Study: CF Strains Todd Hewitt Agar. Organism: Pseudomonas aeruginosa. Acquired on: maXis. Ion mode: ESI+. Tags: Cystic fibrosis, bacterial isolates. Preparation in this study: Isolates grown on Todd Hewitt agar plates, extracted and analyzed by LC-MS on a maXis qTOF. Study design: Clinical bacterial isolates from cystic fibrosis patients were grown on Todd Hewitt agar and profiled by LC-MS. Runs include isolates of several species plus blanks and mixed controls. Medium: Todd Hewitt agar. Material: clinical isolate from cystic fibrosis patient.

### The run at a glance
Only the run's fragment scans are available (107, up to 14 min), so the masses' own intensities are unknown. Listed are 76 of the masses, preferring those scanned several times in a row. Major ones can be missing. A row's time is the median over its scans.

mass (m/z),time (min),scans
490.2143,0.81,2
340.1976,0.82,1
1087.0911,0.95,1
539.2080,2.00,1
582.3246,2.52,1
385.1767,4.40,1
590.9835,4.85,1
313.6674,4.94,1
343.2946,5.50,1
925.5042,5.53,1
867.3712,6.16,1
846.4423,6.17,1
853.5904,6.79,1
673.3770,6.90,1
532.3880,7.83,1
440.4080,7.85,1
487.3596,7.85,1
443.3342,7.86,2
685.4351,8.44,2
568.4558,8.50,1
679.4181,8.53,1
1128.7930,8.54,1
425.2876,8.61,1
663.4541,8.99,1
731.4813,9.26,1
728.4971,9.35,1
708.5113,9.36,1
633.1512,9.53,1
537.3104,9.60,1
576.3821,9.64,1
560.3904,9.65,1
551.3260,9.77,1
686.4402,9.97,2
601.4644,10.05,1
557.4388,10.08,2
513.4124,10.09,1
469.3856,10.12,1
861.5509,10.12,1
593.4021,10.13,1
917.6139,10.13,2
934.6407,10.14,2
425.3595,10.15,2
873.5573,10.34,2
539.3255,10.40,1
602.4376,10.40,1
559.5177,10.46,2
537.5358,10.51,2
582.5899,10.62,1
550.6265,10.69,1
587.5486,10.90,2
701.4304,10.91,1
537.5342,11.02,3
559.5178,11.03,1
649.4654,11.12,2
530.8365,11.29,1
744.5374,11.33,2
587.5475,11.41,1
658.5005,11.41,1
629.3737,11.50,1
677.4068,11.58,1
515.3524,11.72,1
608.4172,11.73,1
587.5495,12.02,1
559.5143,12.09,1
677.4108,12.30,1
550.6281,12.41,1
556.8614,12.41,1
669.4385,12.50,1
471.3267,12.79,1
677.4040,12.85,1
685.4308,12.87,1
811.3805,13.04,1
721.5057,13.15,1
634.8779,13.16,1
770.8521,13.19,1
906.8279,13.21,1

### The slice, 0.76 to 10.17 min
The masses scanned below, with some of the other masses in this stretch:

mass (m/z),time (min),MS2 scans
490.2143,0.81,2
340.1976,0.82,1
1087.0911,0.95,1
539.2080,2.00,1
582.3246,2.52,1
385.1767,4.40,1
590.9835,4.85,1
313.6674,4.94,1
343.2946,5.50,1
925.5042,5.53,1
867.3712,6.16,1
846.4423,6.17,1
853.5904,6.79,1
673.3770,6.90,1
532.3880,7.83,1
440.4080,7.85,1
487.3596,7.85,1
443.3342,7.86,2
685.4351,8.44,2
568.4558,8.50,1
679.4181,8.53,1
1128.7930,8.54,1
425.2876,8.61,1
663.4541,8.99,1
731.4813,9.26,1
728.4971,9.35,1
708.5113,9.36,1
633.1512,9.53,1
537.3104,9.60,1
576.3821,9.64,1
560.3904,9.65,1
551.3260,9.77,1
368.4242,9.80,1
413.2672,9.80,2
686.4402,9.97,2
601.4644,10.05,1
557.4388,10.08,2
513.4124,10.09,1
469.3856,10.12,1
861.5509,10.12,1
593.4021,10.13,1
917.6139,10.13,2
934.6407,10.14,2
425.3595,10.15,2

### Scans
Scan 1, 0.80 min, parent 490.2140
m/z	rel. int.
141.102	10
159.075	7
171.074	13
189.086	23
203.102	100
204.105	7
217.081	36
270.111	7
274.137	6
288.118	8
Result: Tentative composition C19H32N5O10+.
Assigned peaks: 141.102: C7H13N2O+; 159.075: C6H11N2O3+; 189.086: C7H13N2O4+; 203.102: C8H15N2O4+; 217.081: C8H13N2O5+; 270.111: C16H16NO3+; 274.137: C11H20N3O5+; 288.118: C11H18N3O6+

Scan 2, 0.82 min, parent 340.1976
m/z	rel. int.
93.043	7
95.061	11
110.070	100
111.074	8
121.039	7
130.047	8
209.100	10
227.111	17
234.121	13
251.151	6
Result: C15H26N5O4+; most likely C15H25N5O4 as [M+H]+. No structure assigned. Likely class: Polypeptides.
Chance of each structure for C15H25N5O4 [M+H]+: CCC(C)C(N)C(=O)NC(Cc1cnc[nH]1)C(=O)NC(C)C(=O)O 0.46; CC(C)CC(N)C(=O)NC(Cc1cnc[nH]1)C(=O)NC(C)C(=O)O 0.04; something else 0.50
Assigned peaks: 93.043: C5H5N2+; 95.061: C5H7N2+; 110.070: C5H8N3+; 121.039: C6H5N2O+; 234.121: C12H16N3O2+

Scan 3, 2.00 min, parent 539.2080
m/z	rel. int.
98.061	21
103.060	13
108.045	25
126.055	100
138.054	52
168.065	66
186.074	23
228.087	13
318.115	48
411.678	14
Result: [M+H]+ of C21H34N2O14; probably (DAG)(NAM)-None, CC(=O)NC1C(OC2C(CO)OC(O)C(NC(C)=O)C2OC(C)C(=O)O)OC(COC(C)=O)C(O)C1O or a near isomer. Likely class: Organooxygen compounds.
Chance of each structure for C21H34N2O14 [M+H]+: (DAG)(NAM)-None, CC(=O)NC1C(OC2C(CO)OC(O)C(NC(C)=O)C2OC(C)C(=O)O)OC(COC(C)=O)C(O)C1O 0.08; (NAG)(DAM)-None, CC(=O)NC1C(OC2C(COC(C)=O)OC(O)C(NC(C)=O)C2OC(C)C(=O)O)OC(CO)C(O)C1O 0.08; something else 0.84
Assigned peaks: 98.061: C5H8NO+; 126.055: C6H8NO2+; 138.054: C7H8NO2+; 168.065: C8H10NO3+; 228.087: C10H14NO5+

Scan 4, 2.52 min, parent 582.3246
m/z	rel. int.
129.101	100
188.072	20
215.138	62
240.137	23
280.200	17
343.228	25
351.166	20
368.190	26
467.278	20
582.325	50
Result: C26H44N7O8+; most likely C26H43N7O8 as [M+H]+. No structure assigned. Likely class: Polypeptides. A better scan would help confirm this.
Assigned peaks: 129.101: C6H13N2O+; 215.138: C10H19N2O3+; 240.137: C16H18NO+; 280.200: C15H26N3O2+; 351.166: C16H23N4O5+; 582.325: C26H44N7O8+ precursor

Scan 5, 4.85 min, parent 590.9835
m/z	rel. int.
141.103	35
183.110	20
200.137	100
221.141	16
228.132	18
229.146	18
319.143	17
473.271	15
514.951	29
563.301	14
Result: Low-mass fragments fit 141.103 C7H13N2O+.

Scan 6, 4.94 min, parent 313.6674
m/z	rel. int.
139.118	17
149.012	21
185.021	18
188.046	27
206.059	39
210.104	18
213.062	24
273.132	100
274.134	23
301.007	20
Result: No annotation.

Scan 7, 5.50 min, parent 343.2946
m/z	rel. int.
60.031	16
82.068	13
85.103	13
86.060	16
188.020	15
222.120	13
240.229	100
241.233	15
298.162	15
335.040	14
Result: Ion formula C19H39N2O3+; adduct and structure open.
Assigned peaks: 86.060: C4H8NO+; 240.229: C15H30NO+

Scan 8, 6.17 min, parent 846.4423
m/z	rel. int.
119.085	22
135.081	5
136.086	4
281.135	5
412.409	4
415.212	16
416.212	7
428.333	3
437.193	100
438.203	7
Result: Tentative composition C48H64NO12+. This ion alone may not settle the call.
Assigned peaks: 119.085: C9H11+; 135.081: C9H11O+; 415.212: C24H31O6+; 437.193: C26H29O6+; 438.203: C29H28NO3+

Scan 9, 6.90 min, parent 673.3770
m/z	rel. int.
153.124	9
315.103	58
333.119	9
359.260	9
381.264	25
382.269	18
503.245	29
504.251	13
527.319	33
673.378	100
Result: C32H58NaO13+; most likely C32H58O13 as [M+Na]+. No structure assigned.
Chance of each structure for C32H58O13 [M+Na]+: Rha-Rha-C10-C10, CCCCCCCC(CC(=O)O)OC(=O)CC(CCCCCCC)OC1OC(C)C(O)C(O)C1OC1OC(C)C(O)C(O)C1O 0.38; CCCCCCCC(CC(=O)O)OC(=O)CC(CCCCCCC)OC1OC(C)C(O)C(OC2OC(C)C(O)C(O)C2O)C1O 0.09; CCCCCC(C)C(CC(=O)O)OC(=O)CC(OC1OC(C)C(O)C(O)C1OC1OC(C)C(O)C(O)C1O)C(C)CCCCC 0.07; something else 0.46
Assigned peaks: 153.124: C8H18NaO+; 333.119: C14H21O9+; 359.260: C23H35O3+; 381.264: C22H37O5+; 673.378: C32H58NaO13+ precursor

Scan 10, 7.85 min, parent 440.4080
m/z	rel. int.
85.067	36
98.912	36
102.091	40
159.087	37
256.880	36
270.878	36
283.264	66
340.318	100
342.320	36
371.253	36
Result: Tentative composition C27H54NO3+. A better scan would help confirm this. Some main peaks are unassigned, so the spectrum may be mixed.

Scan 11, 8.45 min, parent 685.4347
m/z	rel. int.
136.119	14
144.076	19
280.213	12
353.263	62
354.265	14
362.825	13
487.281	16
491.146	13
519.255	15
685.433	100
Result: Ion formula C42H63NaO4P+; adduct and structure open. This ion alone may not settle the call.

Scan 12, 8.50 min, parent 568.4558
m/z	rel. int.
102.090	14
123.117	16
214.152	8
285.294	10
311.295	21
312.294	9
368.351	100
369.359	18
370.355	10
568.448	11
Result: C33H62NO6+; most likely C33H61NO6 as [M+H]+. No structure assigned. A better scan would help confirm this.
Chance of each structure for C33H61NO6 [M+H]+: CCCCCCCCCCCCCCCCCC(=O)OCCN1C(C)(C)CC(OC(=O)CCC(=O)O)CC1(C)C (in silico) 0.18; something else 0.82
Assigned peaks: 102.090: C5H12NO+; 123.117: C9H15+; 311.295: C20H39O2+; 368.351: C23H46NO2+

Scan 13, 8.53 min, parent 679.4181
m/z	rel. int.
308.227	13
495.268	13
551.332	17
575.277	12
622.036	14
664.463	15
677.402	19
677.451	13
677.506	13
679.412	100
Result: Tentative composition C39H60NaO8+. This ion alone may not settle the call.

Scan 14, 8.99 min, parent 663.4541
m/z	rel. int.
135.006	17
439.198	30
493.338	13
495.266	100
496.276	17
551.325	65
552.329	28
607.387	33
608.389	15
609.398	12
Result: [M+H]+ of C42H63O4P; best candidate, uncertain: Tris(2,4-di-tert-butylphenyl)phosphate, CC(C)(C)c1ccc(OP(=O)(Oc2ccc(C(C)(C)C)cc2C(C)(C)C)Oc2ccc(C(C)(C)C)cc2C(C)(C)C)c(C(C)(C)C)c1.
Chance of each structure for C42H63O4P [M+H]+: Tris(2,4-di-tert-butylphenyl)phosphate, CC(C)(C)c1ccc(OP(=O)(Oc2ccc(C(C)(C)C)cc2C(C)(C)C)Oc2ccc(C(C)(C)C)cc2C(C)(C)C)c(C(C)(C)C)c1 0.52; tris(2,6-ditert-butylphenyl) phosphate, CC(C)(C)c1cccc(C(C)(C)C)c1OP(=O)(Oc1c(C(C)(C)C)cccc1C(C)(C)C)Oc1c(C(C)(C)C)cccc1C(C)(C)C 0.03; tris(3,5-ditert-butylphenyl) phosphate, CC(C)(C)c1cc(OP(=O)(Oc2cc(C(C)(C)C)cc(C(C)(C)C)c2)Oc2cc(C(C)(C)C)cc(C(C)(C)C)c2)cc(C(C)(C)C)c1 0.03; something else 0.42
Assigned peaks: 439.198: C26H32O4P+; 495.266: C30H40O4P+; 551.325: C34H48O4P+; 607.387: C38H56O4P+ loss of C4H8

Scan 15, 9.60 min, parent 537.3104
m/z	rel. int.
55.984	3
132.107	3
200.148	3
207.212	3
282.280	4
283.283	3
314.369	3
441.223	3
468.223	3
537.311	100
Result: Tentative composition C31H47NaO4P+. This ion alone may not settle the call.

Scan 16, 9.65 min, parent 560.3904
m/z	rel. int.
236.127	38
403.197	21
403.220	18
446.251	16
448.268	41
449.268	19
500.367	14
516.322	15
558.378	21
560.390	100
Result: Tentative composition C31H55NNaO6+. A better scan would help confirm this.

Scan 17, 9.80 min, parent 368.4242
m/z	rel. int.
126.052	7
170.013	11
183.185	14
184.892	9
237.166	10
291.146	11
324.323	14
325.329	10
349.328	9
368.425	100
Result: Tentative composition C25H54N+. A better scan would help confirm this.

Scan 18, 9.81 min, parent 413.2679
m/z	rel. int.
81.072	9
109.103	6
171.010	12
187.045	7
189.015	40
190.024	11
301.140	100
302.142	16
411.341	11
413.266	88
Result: [M+Na]+ of C24H38O4; a weak lead is Dioctyl Phthalate, CCCCCCCCOC(=O)c1ccccc1C(=O)OCCCCCCCC or something close to it. Likely class: Benzene and substituted derivatives.
Chance of each structure for C24H38O4 [M+Na]+: Dioctyl Phthalate, CCCCCCCCOC(=O)c1ccccc1C(=O)OCCCCCCCC 0.35; Diisooctyl phthalate, CC(C)CCCCCOC(=O)c1ccccc1C(=O)OCCCCCC(C)C 0.27; CCCCCCC(C)OC(=O)c1ccccc1C(=O)OC(C)CCCCCC 0.05; something else 0.33
Assigned peaks: 189.015: C8H6NaO4+; 301.140: C16H22NaO4+; 413.266: C24H38NaO4+ precursor

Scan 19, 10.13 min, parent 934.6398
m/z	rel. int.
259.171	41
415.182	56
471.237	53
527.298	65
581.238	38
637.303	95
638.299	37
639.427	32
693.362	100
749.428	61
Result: Tentative composition C56H88NO10+. This ion alone may not settle the call.
Assigned peaks: 259.171: C17H23O2+; 471.237: C27H35O7+; 527.298: C31H43O7+; 581.238: C32H37O10+; 637.303: C36H45O10+; 639.427: C39H59O7+; 693.362: C40H53O10+; 749.428: C44H61O10+

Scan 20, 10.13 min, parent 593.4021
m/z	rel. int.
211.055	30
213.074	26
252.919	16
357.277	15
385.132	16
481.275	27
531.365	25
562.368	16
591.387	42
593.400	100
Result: Tentative composition C32H58NaO8+. A better scan would help confirm this.

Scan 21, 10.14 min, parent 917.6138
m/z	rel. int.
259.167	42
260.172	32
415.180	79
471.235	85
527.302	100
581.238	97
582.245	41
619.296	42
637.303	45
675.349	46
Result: [M+H]+ of C56H84O10; best candidate, uncertain: CC(C)(C)c1cc(CCC(=O)OCC(CO)(COC(=O)CCc2cc(C(C)(C)C)c(O)c(C(C)(C)C)c2)COC(=O)CCc2cc(C(C)(C)C)c(O)c(C(C)(C)C)c2)cc(C(C)(C)C)c1O. A better scan would help confirm this.
Chance of each structure for C56H84O10 [M+H]+: CC(C)(C)c1cc(CCC(=O)OCC(CO)(COC(=O)CCc2cc(C(C)(C)C)c(O)c(C(C)(C)C)c2)COC(=O)CCc2cc(C(C)(C)C)c(O)c(C(C)(C)C)c2)cc(C(C)(C)C)c1O 0.68; something else 0.32
Assigned peaks: 259.167: C17H23O2+; 471.235: C27H35O7+; 527.302: C31H43O7+; 581.238: C32H37O10+; 637.303: C36H45O10+; 675.349: C40H51O9+

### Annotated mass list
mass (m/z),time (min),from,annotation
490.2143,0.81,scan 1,tentatively C19H32N5O10+
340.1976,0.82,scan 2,probably C15H25N5O4 [M+H]+
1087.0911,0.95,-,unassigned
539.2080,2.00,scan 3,"likely (DAG)(NAM)-None or an isomer, C21H34N2O14 [M+H]+"
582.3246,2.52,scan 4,probably C26H43N7O8 [M+H]+
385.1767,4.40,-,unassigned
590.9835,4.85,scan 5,unassigned
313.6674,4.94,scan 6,unassigned
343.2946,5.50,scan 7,C19H39N2O3+
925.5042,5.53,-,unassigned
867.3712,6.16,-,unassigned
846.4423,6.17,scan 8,tentatively C48H64NO12+
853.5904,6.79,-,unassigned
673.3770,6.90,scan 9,probably C32H58O13 [M+Na]+
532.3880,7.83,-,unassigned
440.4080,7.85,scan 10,tentatively C27H54NO3+ (the spectrum may be mixed)
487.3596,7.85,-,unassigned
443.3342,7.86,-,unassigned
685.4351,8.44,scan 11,probably C42H63NaO4P+
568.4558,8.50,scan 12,probably C33H61NO6 [M+H]+
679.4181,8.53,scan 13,tentatively C39H60NaO8+
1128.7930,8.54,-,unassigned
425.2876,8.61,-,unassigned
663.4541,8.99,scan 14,"tentatively Tris(2,4-di-tert-butylphenyl)phosphate, C42H63O4P [M+H]+, usually a lab contaminant"
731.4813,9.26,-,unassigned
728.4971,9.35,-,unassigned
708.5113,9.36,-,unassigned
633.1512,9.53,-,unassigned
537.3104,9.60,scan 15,tentatively C31H47NaO4P+
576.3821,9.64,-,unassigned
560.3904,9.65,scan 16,tentatively C31H55NNaO6+
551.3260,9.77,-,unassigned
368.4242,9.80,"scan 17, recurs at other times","tentatively C25H54N+ (perhaps background, or a peak's tail)"
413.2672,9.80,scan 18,"tentatively Dioctyl Phthalate or an isomer, C24H38O4 [M+Na]+, usually a lab contaminant"
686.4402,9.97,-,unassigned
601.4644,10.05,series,"probably a PEG-type polymer or detergent, one of a series with steps of C2H4O"
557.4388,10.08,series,"probably a PEG-type polymer or detergent, one of a series with steps of C2H4O"
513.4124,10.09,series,"probably a PEG-type polymer or detergent, one of a series with steps of C2H4O"
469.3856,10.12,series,"probably a PEG-type polymer or detergent, one of a series with steps of C2H4O"
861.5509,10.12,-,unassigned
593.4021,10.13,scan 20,tentatively C32H58NaO8+
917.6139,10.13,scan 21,"tentatively CC(C)(C)c1cc(CCC(=O)OCC(CO)(COC(=O)CCc2cc(C(C)(C)C)c(O)c(C(C)(C)C)c2)COC(=O)CCc2cc(C(C)(C)C)c(O)c(C(C)(C)C)c2)cc(C(C)(C)C)c1O, C56H84O10 [M+H]+, usually a lab contaminant"
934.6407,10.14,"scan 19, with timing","probably [M+NH4]+ of the molecule that gives 917.6139 (C56H84O10), usually a lab contaminant"
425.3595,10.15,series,"probably a PEG-type polymer or detergent, one of a series with steps of C2H4O"

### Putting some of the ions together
- At 10.13 min, 2 masses probably come from one molecule, tentatively CC(C)(C)c1cc(CCC(=O)OCC(CO)(COC(=O)CCc2cc(C(C)(C)C)c(O)c(C(C)(C)C)c2)COC(=O)CCc2cc(C(C)(C)C)c(O)c(C(C)(C)C)c2)cc(C(C)(C)C)c1O (C56H84O10), usually a lab contaminant: 917.6139 [M+H]+ and 934.6407 [M+NH4]+.